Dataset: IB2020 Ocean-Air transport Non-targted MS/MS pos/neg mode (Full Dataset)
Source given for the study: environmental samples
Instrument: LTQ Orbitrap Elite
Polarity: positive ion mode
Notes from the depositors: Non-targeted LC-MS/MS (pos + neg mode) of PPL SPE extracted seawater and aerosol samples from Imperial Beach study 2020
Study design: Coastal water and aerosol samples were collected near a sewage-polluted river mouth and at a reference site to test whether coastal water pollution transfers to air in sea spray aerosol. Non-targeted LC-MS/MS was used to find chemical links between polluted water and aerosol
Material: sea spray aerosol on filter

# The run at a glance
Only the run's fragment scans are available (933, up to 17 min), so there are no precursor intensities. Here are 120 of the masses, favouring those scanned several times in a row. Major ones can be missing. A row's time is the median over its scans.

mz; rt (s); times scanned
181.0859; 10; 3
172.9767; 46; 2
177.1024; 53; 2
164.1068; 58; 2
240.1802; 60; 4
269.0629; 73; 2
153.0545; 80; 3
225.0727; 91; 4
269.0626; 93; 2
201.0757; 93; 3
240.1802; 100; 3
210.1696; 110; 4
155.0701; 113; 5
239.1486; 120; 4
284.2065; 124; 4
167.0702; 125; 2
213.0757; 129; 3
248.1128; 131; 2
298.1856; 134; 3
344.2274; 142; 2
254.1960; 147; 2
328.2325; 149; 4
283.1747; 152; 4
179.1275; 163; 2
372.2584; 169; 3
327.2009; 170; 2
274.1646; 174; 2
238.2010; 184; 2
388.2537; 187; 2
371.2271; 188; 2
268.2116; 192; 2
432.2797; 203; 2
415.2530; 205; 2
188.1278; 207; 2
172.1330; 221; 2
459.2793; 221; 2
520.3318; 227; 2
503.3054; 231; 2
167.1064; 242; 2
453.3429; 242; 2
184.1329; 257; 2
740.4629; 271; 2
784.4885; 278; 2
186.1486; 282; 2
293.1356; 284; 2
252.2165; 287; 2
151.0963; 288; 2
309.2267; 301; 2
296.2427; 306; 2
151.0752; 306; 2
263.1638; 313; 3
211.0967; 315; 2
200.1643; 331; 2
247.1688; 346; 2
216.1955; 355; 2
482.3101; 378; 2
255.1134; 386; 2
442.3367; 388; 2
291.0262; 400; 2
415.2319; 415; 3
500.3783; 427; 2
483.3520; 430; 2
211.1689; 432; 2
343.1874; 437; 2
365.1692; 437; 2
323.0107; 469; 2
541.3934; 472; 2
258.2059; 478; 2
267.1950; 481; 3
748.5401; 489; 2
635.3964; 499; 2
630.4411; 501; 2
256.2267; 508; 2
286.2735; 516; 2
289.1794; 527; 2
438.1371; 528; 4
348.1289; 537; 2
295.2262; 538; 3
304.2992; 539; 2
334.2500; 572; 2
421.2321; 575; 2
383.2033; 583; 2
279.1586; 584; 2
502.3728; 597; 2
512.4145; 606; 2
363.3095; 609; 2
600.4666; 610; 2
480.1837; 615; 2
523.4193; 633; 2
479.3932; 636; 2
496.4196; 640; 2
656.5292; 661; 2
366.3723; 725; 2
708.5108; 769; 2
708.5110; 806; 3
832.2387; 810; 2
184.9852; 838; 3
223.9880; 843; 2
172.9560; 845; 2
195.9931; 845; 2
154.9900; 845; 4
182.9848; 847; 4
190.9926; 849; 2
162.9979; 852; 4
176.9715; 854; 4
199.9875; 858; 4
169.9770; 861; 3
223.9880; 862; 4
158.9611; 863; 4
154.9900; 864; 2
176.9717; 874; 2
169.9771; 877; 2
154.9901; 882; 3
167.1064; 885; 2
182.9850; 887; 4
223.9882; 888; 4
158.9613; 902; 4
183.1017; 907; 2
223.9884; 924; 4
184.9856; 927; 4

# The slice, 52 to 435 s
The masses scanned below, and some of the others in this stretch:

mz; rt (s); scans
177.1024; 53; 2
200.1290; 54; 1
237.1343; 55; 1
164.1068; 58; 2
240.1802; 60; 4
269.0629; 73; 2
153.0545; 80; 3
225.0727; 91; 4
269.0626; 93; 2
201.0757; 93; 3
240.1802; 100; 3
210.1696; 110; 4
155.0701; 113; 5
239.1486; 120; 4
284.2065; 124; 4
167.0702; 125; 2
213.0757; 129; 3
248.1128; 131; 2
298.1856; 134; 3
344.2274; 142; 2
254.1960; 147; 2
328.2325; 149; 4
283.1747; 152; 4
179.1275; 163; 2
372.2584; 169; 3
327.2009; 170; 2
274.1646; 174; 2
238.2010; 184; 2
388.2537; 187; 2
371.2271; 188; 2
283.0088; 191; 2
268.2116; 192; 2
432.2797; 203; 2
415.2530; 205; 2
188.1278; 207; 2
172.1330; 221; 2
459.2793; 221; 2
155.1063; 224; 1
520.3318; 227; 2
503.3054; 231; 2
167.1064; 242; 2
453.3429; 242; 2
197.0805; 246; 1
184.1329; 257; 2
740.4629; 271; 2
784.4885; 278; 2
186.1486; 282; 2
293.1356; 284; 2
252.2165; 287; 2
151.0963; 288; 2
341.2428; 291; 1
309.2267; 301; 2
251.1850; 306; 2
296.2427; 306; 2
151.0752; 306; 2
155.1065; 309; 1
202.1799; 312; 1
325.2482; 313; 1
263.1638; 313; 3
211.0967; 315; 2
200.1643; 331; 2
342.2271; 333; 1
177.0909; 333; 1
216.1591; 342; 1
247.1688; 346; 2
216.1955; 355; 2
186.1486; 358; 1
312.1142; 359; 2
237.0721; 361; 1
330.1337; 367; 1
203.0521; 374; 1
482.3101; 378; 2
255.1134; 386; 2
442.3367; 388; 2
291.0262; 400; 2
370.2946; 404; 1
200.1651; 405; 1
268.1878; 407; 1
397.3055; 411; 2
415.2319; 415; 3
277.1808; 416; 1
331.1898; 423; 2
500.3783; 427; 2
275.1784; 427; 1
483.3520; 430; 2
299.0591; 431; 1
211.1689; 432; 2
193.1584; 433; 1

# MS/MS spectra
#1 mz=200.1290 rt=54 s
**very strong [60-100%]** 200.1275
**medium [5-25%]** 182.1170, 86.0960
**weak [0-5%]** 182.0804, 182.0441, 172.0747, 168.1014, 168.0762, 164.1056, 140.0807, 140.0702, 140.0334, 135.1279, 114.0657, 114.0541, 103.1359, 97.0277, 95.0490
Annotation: Low-mass fragments fit 168.1014 C9H14NO2+, 140.0702 C7H10NO2+, 97.0277 C5H5O2+, 95.0490 C6H7O+, 86.0960 C5H12N+. Formula: undetermined. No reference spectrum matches.

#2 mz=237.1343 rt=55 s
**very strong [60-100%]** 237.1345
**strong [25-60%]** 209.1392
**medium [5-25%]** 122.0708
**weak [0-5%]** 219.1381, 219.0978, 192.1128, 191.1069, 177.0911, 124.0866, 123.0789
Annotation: Best ion formula, uncertain: C11H17N4O2+.
Assigned peaks:
237.1345 precursor
209.1392 C10H17N4O+ loss of CO
192.1128 C10H14N3O+ loss of CH3NO
124.0866 C6H10N3+
122.0708 C6H8N3+

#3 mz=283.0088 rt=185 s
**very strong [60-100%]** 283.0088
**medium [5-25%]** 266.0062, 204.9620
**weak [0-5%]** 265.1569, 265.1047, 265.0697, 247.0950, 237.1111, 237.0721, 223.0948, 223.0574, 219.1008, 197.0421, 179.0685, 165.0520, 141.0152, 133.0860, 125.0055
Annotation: Ion C12H11O4S2+, likely [M+H]+ of C12H10O4S2; structure open.
Assigned peaks:
283.0088 precursor
266.0062 C12H10O3S2+•
204.9620 C6H5O4S2+ loss of C6H6
125.0055 C6H5OS+

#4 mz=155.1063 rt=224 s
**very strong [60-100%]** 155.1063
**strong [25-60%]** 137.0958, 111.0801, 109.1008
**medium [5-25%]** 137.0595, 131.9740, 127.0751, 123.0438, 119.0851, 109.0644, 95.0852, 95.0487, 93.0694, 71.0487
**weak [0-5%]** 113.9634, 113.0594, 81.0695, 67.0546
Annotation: The ion is C9H15O2+.
Assigned peaks:
155.1063 precursor
137.0958 C9H13O+ loss of H2O
127.0751 C7H11O2+ loss of C2H4
119.0851 C9H11+ loss of 2 H2O
113.0594 C6H9O2+ loss of C3H6
111.0801 C7H11O+ loss of C2H4O
109.1008 C8H13+ loss of CH2O2
109.0644 C7H9O+ loss of C2H6O
95.0852 C7H11+ loss of C2H4O2
95.0487 C6H7O+ loss of C3H8O
93.0694 C7H9+ loss of C2H6O2
81.0695 C6H9+ loss of C3H6O2
71.0487 C4H7O+ loss of C5H8O
67.0546 C5H7+ loss of C4H8O2

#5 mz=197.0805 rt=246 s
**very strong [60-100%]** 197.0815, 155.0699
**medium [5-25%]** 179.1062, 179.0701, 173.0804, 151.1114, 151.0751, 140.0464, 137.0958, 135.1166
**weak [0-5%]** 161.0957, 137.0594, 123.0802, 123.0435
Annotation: Tentatively 3',5'-Dimethoxy-4'-hydroxyacetophenone, COc1cc(C(C)=O)cc(OC)c1O (C10H12O4, [M+H]+).
Candidates for C10H12O4 [M+H]+, with the chance of each:
3',5'-Dimethoxy-4'-hydroxyacetophenone, COc1cc(C(C)=O)cc(OC)c1O, p=51%
1-(3-hydroxy-4,5-dimethoxyphenyl)ethanone, COc1cc(C(C)=O)cc(O)c1OC, p=3%
none of these, p=46%
Assigned peaks:
197.0815 precursor
179.0701 C10H11O3+ loss of H2O
155.0699 C8H11O3+ loss of C2H2O
151.0751 C9H11O2+ loss of CH2O2
140.0464 C7H8O3+•
137.0594 C8H9O2+ loss of C2H4O2

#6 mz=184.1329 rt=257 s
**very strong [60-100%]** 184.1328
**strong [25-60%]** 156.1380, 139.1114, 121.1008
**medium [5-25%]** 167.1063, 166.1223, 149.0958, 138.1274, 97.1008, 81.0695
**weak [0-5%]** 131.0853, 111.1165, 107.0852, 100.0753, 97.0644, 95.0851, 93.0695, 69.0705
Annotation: Level 3: related to the [M+H-H2O]+ ion of Sebacic acid, O=C(O)CCCCCCCCC(=O)O, with +HN -O (-0.9840 Da). 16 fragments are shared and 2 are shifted. Ion formula C10H18NO2+. Most simply O replaced by NH (such as acid to amide), position undetermined. The link is tentative.
Assigned peaks:
184.1328 precursor
167.1063 C10H15O2+ loss of NH3
166.1223 C10H16NO+ loss of H2O
156.1380 C9H18NO+ loss of CO
149.0958 C10H13O+ loss of H2O + NH3
139.1114 C9H15O+ loss of CH3NO
138.1274 C9H16N+ loss of CH2O2
131.0853 C10H11+ loss of 2 H2O + NH3
121.1008 C9H13+ loss of CH5NO2
111.1165 C8H15+ loss of C2H3NO2
107.0852 C8H11+ loss of C2H7NO2
97.1008 C7H13+ loss of C3H5NO2
97.0644 C6H9O+ loss of C4H9NO
95.0851 C7H11+ loss of C3H7NO2
93.0695 C7H9+ loss of C3H9NO2
81.0695 C6H9+
69.0705 C5H9+

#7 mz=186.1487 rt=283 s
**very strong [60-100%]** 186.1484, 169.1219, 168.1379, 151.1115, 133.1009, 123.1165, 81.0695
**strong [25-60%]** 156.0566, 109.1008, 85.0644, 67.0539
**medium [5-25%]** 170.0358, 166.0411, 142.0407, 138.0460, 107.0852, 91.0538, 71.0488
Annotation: The ion is C10H20NO2+.
Assigned peaks:
186.1484 precursor
169.1219 C10H17O2+ loss of NH3
168.1379 C10H18NO+ loss of H2O
151.1115 C10H15O+ loss of H2O + NH3
133.1009 C10H13+ loss of 2 H2O + NH3
123.1165 C9H15+ loss of CH5NO2
109.1008 C8H13+ loss of C2H7NO2
107.0852 C8H11+
91.0538 C7H7+
85.0644 C5H9O+
81.0695 C6H9+
71.0488 C4H7O+
67.0539 C5H7+

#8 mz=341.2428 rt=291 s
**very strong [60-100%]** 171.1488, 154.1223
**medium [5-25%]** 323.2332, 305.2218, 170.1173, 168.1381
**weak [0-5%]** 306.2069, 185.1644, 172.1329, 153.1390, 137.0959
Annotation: Ion C18H33N2O4+, likely [M+H]+ of C18H32N2O4; structure open.
Assigned peaks:
305.2218 C18H29N2O2+ loss of 2 H2O
185.1644 C10H21N2O+
172.1329 C9H18NO2+
171.1488 C9H19N2O+
170.1173 C9H16NO2+
168.1381 C10H18NO+
154.1223 C9H16NO+

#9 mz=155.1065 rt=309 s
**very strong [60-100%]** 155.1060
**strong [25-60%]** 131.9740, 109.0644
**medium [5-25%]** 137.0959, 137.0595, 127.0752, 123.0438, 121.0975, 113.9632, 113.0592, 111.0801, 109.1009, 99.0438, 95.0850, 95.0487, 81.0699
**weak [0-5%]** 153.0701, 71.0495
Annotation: The ion is C9H15O2+.
Assigned peaks:
155.1060 precursor
137.0959 C9H13O+ loss of H2O
127.0752 C7H11O2+ loss of C2H4
113.0592 C6H9O2+ loss of C3H6
111.0801 C7H11O+ loss of C2H4O
109.1009 C8H13+ loss of CH2O2
109.0644 C7H9O+ loss of C2H6O
99.0438 C5H7O2+ loss of C4H8
95.0850 C7H11+ loss of C2H4O2
95.0487 C6H7O+ loss of C3H8O
81.0699 C6H9+ loss of C3H6O2
71.0495 C4H7O+ loss of C5H8O

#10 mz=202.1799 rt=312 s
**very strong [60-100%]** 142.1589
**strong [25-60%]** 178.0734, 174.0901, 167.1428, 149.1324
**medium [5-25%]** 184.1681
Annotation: The ion is C11H24NO2+.
Assigned peaks:
184.1681 C11H22NO+ loss of H2O
167.1428 C11H19O+ loss of H2O + NH3
149.1324 C11H17+ loss of 2 H2O + NH3
142.1589 C9H20N+ loss of C2H4O2

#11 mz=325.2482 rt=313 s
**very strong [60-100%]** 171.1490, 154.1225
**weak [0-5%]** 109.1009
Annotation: Ion C18H33N2O3+, likely [M+H]+ of C18H32N2O3; structure open.
Assigned peaks:
171.1490 C9H19N2O+
154.1225 C9H16NO+
109.1009 C8H13+

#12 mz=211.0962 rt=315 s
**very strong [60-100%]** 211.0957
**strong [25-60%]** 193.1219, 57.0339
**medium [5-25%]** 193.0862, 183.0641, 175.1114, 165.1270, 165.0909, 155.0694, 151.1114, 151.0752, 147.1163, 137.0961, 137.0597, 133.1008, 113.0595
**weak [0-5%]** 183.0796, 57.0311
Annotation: Best ion formula, uncertain: C11H15O4+.
Assigned peaks:
211.0957 precursor
193.0862 C11H13O3+ loss of H2O
183.0641 C9H11O4+ loss of C2H4
165.0909 C10H13O2+ loss of CH2O2
155.0694 C8H11O3+ loss of C3H4O
151.0752 C9H11O2+ loss of C2H4O2
137.0961 C9H13O+ loss of C2H2O3
137.0597 C8H9O2+ loss of C3H6O2
133.1008 C10H13+ loss of CH2O4
113.0595 C6H9O2+ loss of C5H6O2
57.0339 C3H5O+

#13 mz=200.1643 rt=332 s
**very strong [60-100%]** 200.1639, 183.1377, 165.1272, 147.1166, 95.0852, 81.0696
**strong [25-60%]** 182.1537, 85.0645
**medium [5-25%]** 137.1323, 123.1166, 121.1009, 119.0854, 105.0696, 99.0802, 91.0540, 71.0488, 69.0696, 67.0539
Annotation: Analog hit: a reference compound | CCCC(C)CC(CN)CC(=O)O | [M+H]+ | delta +12.0000 | +C. (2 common, 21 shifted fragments) Likely C11H21NO2, observed as [M+H]+. The formula is firmer than the structure.
Assigned peaks:
200.1639 precursor
183.1377 C11H19O2+ loss of NH3
182.1537 C11H20NO+ loss of H2O
165.1272 C11H17O+ loss of H2O + NH3
147.1166 C11H15+ loss of 2 H2O + NH3
137.1323 C10H17+ loss of CH5NO2
123.1166 C9H15+ loss of C2H7NO2
121.1009 C9H13+
119.0854 C9H11+
105.0696 C8H9+
99.0802 C6H11O+
95.0852 C7H11+
91.0540 C7H7+
85.0645 C5H9O+
81.0696 C6H9+
71.0488 C4H7O+
69.0696 C5H9+
67.0539 C5H7+

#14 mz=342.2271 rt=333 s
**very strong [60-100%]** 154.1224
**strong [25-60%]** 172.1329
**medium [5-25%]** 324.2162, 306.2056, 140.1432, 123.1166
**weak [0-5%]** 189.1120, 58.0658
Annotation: Ion C18H32NO5+, likely [M+H]+ of C18H31NO5; structure open.
Candidates for C18H31NO5 [M+H]+, with the chance of each:
O=C(O)CCCCCCCC(=O)NCC1(CC(=O)O)CCCCC1 (in silico), p=12%
none of these, p=88%
Assigned peaks:
324.2162 C18H30NO4+ loss of H2O
306.2056 C18H28NO3+ loss of 2 H2O
172.1329 C9H18NO2+
154.1224 C9H16NO+
140.1432 C9H18N+
123.1166 C9H15+
58.0658 C3H8N+

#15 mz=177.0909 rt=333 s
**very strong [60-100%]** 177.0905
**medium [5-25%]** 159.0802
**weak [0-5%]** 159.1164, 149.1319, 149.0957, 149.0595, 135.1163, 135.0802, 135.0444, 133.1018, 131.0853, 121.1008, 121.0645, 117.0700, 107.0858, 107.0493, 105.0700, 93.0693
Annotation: The ion is C11H13O2+.
Assigned peaks:
177.0905 precursor
159.0802 C11H11O+ loss of H2O
149.0957 C10H13O+ loss of CO
149.0595 C9H9O2+ loss of C2H4
135.0802 C9H11O+ loss of C2H2O
135.0444 C8H7O2+ loss of C3H6
131.0853 C10H11+ loss of CH2O2
121.1008 C9H13+ loss of C2O2
121.0645 C8H9O+ loss of C3H4O
117.0700 C9H9+ loss of C2H4O2
107.0858 C8H11+ loss of C3H2O2
107.0493 C7H7O+ loss of C4H6O
105.0700 C8H9+ loss of C3H4O2
93.0693 C7H9+ loss of C4H4O2

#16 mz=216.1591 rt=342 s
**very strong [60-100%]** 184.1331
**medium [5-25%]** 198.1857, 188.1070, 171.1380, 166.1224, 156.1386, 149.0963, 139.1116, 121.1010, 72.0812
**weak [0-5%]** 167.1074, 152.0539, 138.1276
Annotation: Ion C11H22NO3+, likely [M+H]+ of C11H21NO3; structure open.
Assigned peaks:
184.1331 C10H18NO2+ loss of CH4O
171.1380 C10H19O2+ loss of CH3NO
166.1224 C10H16NO+
156.1386 C9H18NO+ loss of C2H4O2
149.0963 C10H13O+
139.1116 C9H15O+ loss of C2H7NO2
138.1276 C9H16N+ loss of C2H6O3
121.1010 C9H13+
72.0812 C4H10N+

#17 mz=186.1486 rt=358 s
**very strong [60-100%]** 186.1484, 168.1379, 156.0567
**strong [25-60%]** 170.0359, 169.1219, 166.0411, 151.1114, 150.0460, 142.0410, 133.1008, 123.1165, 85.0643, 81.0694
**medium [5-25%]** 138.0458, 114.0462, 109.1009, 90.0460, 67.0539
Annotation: The ion is C10H20NO2+.
Assigned peaks:
186.1484 precursor
169.1219 C10H17O2+ loss of NH3
168.1379 C10H18NO+ loss of H2O
151.1114 C10H15O+ loss of H2O + NH3
133.1008 C10H13+ loss of 2 H2O + NH3
123.1165 C9H15+ loss of CH5NO2
109.1009 C8H13+ loss of C2H7NO2
90.0460 C7H6+•
85.0643 C5H9O+
81.0694 C6H9+
67.0539 C5H7+

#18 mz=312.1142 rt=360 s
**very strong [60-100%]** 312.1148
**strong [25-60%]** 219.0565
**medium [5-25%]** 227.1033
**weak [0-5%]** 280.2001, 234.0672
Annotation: Formula candidates: C18H19NO2P+ 0.80; C19H19ClNO+ 0.14. The first would be C18H18NO2P as [M+H]+. Assuming C18H19NO2P+: fragments: 234.0672 C12H13NO2P+, 219.0565 C12H12O2P+. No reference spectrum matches.

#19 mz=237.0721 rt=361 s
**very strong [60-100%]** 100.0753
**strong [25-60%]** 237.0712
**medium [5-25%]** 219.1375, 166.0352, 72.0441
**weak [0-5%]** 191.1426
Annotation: Low-mass fragments fit 72.0441 C3H6NO+. Formula candidates: C8H17N2O2S2+ 0.25. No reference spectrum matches.

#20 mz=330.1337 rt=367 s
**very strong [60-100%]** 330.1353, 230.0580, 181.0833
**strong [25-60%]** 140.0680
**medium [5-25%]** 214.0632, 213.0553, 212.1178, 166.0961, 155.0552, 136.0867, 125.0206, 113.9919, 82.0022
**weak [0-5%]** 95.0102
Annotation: Low-mass fragments fit 136.0867 C7H10N3+. Formula candidates: C13H25NNaO5S+ 0.14. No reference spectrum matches.

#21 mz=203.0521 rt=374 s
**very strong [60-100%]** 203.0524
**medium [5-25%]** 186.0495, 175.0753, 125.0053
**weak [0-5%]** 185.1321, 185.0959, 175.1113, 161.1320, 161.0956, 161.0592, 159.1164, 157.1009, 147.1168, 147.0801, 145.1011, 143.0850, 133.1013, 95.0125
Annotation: Tentatively Diphenylsulfoxide, [O-][S+](c1ccccc1)c1ccccc1 (C12H10OS, [M+H]+).

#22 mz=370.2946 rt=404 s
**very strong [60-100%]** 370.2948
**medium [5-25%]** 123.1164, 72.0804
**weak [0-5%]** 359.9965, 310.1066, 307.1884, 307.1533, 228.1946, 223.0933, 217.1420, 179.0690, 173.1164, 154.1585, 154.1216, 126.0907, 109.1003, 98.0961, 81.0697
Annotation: The ion is C21H40NO4+.
Assigned peaks:
370.2948 precursor
228.1946 C13H26NO2+
217.1420 C11H21O4+
179.0690 C10H11O3+
173.1164 C9H17O3+
154.1585 C10H20N+
154.1216 C9H16NO+
126.0907 C7H12NO+
123.1164 C9H15+
109.1003 C8H13+
98.0961 C6H12N+
81.0697 C6H9+
72.0804 C4H10N+

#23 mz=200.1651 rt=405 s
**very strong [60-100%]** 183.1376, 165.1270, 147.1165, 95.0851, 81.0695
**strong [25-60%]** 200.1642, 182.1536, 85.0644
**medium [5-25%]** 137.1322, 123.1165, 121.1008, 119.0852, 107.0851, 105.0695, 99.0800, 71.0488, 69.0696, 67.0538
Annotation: Mass differences fit NH3 to 183.1376, H2O to 182.1536, H2O + NH3 to 165.1270. Low-mass fragments fit 137.1322 C10H17+, 123.1165 C9H15+, 99.0800 C6H11O+, 95.0851 C7H11+, 85.0644 C5H9O+, 81.0695 C6H9+, 71.0488 C4H7O+, 69.0696 C5H9+, 67.0538 C5H7+. Formula: undetermined. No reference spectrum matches.

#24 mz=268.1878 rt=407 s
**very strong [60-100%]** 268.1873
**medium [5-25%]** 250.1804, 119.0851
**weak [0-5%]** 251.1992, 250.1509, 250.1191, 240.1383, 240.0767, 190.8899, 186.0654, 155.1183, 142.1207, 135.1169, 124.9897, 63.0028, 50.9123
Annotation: Formula: undetermined. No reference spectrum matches.

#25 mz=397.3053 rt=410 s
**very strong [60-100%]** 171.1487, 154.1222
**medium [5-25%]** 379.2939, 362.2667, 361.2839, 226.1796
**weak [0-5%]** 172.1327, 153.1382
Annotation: Ion C22H41N2O4+, likely [M+H]+ of C22H40N2O4; structure open.
Candidates for C22H40N2O4 [M+H]+, with the chance of each:
NC(=O)CC1(CNC(=O)CCCCCCCCCCCC(=O)O)CCCCC1 (in silico), p=11%
none of these, p=89%
Assigned peaks:
379.2939 C22H39N2O3+ loss of H2O
361.2839 C22H37N2O2+ loss of 2 H2O
226.1796 C13H24NO2+
171.1487 C9H19N2O+
154.1222 C9H16NO+
153.1382 C9H17N2+

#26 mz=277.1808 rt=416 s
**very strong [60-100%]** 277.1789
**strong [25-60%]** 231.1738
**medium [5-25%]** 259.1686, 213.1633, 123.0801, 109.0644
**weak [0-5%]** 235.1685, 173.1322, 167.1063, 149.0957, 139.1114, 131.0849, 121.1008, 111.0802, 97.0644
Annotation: Low-mass fragments fit 167.1063 C10H15O2+, 139.1114 C9H15O+, 123.0801 C8H11O+, 121.1008 C9H13+, 109.0644 C7H9O+. Formula: undetermined. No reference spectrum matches.

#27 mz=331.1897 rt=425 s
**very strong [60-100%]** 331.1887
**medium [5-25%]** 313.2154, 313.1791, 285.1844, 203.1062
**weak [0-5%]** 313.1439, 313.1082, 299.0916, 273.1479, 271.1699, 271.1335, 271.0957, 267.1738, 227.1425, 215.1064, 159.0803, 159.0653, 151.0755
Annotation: The ion is C20H27O4+.
Assigned peaks:
331.1887 precursor
313.1791 C20H25O3+ loss of H2O
285.1844 C19H25O2+ loss of CH2O2
273.1479 C17H21O3+ loss of C3H6O
267.1738 C19H23O+ loss of CH2O2 + H2O
227.1425 C16H19O+
215.1064 C14H15O2+
203.1062 C13H15O2+
159.0803 C11H11O+
159.0653 C7H11O4+
151.0755 C9H11O2+

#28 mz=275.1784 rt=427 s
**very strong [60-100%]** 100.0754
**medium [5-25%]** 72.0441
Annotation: Formula candidates: C13H27N2O2S+ 0.68. The first would be C13H26N2O2S as [M+H]+. Assuming C13H27N2O2S+: fragments: 100.0754 C5H10NO+, 72.0441 C3H6NO+. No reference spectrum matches.

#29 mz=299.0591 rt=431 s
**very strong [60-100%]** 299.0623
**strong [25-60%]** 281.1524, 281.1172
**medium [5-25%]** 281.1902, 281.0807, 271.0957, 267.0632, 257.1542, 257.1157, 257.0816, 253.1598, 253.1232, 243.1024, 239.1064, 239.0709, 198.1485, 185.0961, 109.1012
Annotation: Low-mass fragments fit 109.1012 C8H13+. Formula: undetermined. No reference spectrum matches.

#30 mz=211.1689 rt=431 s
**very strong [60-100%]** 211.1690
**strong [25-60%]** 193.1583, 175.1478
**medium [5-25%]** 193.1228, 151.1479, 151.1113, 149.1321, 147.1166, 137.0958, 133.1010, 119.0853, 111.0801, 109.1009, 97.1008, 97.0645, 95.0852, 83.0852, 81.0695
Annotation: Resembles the [M+H-H2O]+ spectrum of 12-Hydroxy lauric acid (O=C(O)CCCCCCCCCCCO, m/z 199.1693); the precursor differs by +C. (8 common, 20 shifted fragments) That gives C13H23O2+. The link is tentative.
Assigned peaks:
211.1690 precursor
193.1583 C13H21O+ loss of H2O
175.1478 C13H19+ loss of 2 H2O
151.1479 C11H19+ loss of C2H4O2
151.1113 C10H15O+ loss of C3H8O
149.1321 C11H17+ loss of C2H6O2
147.1166 C11H15+
137.0958 C9H13O+ loss of C4H10O
133.1010 C10H13+
111.0801 C7H11O+
109.1009 C8H13+
97.1008 C7H13+
97.0645 C6H9O+
95.0852 C7H11+
83.0852 C6H11+
81.0695 C6H9+

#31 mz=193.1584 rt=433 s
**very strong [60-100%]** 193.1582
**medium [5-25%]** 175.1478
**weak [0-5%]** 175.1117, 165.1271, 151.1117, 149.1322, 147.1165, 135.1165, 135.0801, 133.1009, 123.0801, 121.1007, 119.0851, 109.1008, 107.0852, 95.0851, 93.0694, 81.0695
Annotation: The ion is C13H21O+.
Assigned peaks:
193.1582 precursor
175.1478 C13H19+ loss of H2O
165.1271 C11H17O+ loss of C2H4
151.1117 C10H15O+ loss of C3H6
149.1322 C11H17+ loss of C2H4O
147.1165 C11H15+ loss of C2H6O
135.1165 C10H15+ loss of C3H6O
135.0801 C9H11O+ loss of C4H10
133.1009 C10H13+ loss of C3H8O
123.0801 C8H11O+ loss of C5H10
121.1007 C9H13+ loss of C4H8O
119.0851 C9H11+ loss of C4H10O
109.1008 C8H13+ loss of C5H8O
107.0852 C8H11+ loss of C5H10O
95.0851 C7H11+ loss of C6H10O
93.0694 C7H9+
81.0695 C6H9+

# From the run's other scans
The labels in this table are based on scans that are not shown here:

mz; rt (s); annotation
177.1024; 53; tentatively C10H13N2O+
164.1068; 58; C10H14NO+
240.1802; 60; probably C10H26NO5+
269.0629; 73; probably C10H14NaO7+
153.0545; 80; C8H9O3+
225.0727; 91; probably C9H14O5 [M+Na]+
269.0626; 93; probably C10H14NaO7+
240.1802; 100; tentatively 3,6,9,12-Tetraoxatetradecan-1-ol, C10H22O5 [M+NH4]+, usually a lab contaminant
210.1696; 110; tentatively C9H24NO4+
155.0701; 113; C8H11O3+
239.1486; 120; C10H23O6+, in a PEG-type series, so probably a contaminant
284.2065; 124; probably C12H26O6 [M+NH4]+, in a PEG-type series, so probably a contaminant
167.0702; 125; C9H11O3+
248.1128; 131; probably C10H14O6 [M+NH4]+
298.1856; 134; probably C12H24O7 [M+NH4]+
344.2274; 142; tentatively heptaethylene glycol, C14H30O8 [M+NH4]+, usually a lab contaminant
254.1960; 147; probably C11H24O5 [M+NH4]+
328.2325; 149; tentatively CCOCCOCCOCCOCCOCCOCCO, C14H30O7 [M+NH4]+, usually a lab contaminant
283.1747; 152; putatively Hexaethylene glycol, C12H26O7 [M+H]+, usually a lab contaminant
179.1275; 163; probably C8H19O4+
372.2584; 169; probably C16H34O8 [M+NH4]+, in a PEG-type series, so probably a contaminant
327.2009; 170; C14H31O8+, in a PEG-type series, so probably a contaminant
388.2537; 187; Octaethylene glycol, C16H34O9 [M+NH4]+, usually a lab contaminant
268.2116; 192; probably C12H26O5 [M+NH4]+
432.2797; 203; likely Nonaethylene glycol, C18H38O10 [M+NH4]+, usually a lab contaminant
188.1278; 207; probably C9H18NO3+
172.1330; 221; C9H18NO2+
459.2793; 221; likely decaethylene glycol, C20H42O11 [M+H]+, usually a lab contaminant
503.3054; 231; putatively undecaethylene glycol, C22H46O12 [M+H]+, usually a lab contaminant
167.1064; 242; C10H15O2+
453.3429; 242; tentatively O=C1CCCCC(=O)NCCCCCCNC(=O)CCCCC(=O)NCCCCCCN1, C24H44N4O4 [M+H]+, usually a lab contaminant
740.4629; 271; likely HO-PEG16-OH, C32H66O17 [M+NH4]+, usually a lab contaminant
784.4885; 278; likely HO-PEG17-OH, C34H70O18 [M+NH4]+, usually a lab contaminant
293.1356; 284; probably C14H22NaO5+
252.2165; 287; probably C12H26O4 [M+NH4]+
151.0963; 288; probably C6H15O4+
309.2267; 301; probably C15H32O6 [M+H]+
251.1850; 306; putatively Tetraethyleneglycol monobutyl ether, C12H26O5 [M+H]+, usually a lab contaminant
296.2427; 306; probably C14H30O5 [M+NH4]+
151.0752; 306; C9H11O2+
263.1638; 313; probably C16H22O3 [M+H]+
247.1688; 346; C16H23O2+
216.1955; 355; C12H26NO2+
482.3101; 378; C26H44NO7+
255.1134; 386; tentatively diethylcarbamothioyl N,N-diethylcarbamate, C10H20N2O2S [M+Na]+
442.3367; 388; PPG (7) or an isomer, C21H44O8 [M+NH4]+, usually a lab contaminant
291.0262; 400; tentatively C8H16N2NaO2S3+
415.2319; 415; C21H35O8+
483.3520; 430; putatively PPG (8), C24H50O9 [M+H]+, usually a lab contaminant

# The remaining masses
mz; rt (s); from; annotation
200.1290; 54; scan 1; unknown
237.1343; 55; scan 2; tentatively C11H17N4O2+
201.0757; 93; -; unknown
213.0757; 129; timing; probably [M+H-H2O]+ of the molecule that gives 248.1128 (C10H14O6)
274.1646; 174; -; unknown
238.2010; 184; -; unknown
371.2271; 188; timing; probably [M+H]+ of the molecule that gives 388.2537 (Octaethylene glycol), usually a lab contaminant
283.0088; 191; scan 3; probably C12H10O4S2 [M+H]+
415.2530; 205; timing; probably [M+H]+ of the molecule that gives 432.2797 (likely Nonaethylene glycol), usually a lab contaminant
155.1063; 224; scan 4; C9H15O2+
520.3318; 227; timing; probably [M+NH4]+ of the molecule that gives 503.3054 (putatively undecaethylene glycol), usually a lab contaminant
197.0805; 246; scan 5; tentatively 3',5'-Dimethoxy-4'-hydroxyacetophenone, C10H12O4 [M+H]+
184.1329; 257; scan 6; C10H18NO2+
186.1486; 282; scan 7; C10H20NO2+
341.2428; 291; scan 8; probably C18H32N2O4 [M+H]+
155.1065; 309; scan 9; C9H15O2+
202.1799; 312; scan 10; C11H24NO2+
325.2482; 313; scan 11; probably C18H32N2O3 [M+H]+
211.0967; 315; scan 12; tentatively C11H15O4+
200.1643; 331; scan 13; probably C11H21NO2 [M+H]+
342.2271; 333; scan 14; probably C18H31NO5 [M+H]+
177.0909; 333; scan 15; C11H13O2+
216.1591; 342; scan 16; probably C11H21NO3 [M+H]+
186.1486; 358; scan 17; C10H20NO2+
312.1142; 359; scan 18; unknown
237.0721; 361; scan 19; unknown
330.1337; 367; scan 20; unknown
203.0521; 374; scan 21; tentatively Diphenylsulfoxide, C12H10OS [M+H]+, usually a lab contaminant
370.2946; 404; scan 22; C21H40NO4+
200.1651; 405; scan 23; unknown
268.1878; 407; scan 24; unknown
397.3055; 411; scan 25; probably C22H40N2O4 [M+H]+
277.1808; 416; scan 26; unknown
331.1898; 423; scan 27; C20H27O4+
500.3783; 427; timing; probably [M+NH4]+ of the molecule that gives 483.3520 (putatively PPG (8)), usually a lab contaminant
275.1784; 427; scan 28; unknown
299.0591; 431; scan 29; unknown
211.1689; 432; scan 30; C13H23O2+
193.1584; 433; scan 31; C13H21O+

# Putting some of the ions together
- At 131 s, 2 masses probably come from one molecule, C10H14O6: 248.1128 [M+NH4]+ and 213.0757 [M+H-H2O]+.
- At 187 s, 2 masses probably come from one molecule, Octaethylene glycol (C16H34O9), usually a lab contaminant: 388.2537 [M+NH4]+ and 371.2271 [M+H]+.
- At 203 s, 2 masses probably come from one molecule, likely Nonaethylene glycol (C18H38O10), usually a lab contaminant: 432.2797 [M+NH4]+ and 415.2530 [M+H]+.
- At 231 s, 2 masses probably come from one molecule, putatively undecaethylene glycol (C22H46O12), usually a lab contaminant: 503.3054 [M+H]+ and 520.3318 [M+NH4]+.
- At 430 s, 2 masses probably come from one molecule, putatively PPG (8) (C24H50O9), usually a lab contaminant: 483.3520 [M+H]+ and 500.3783 [M+NH4]+.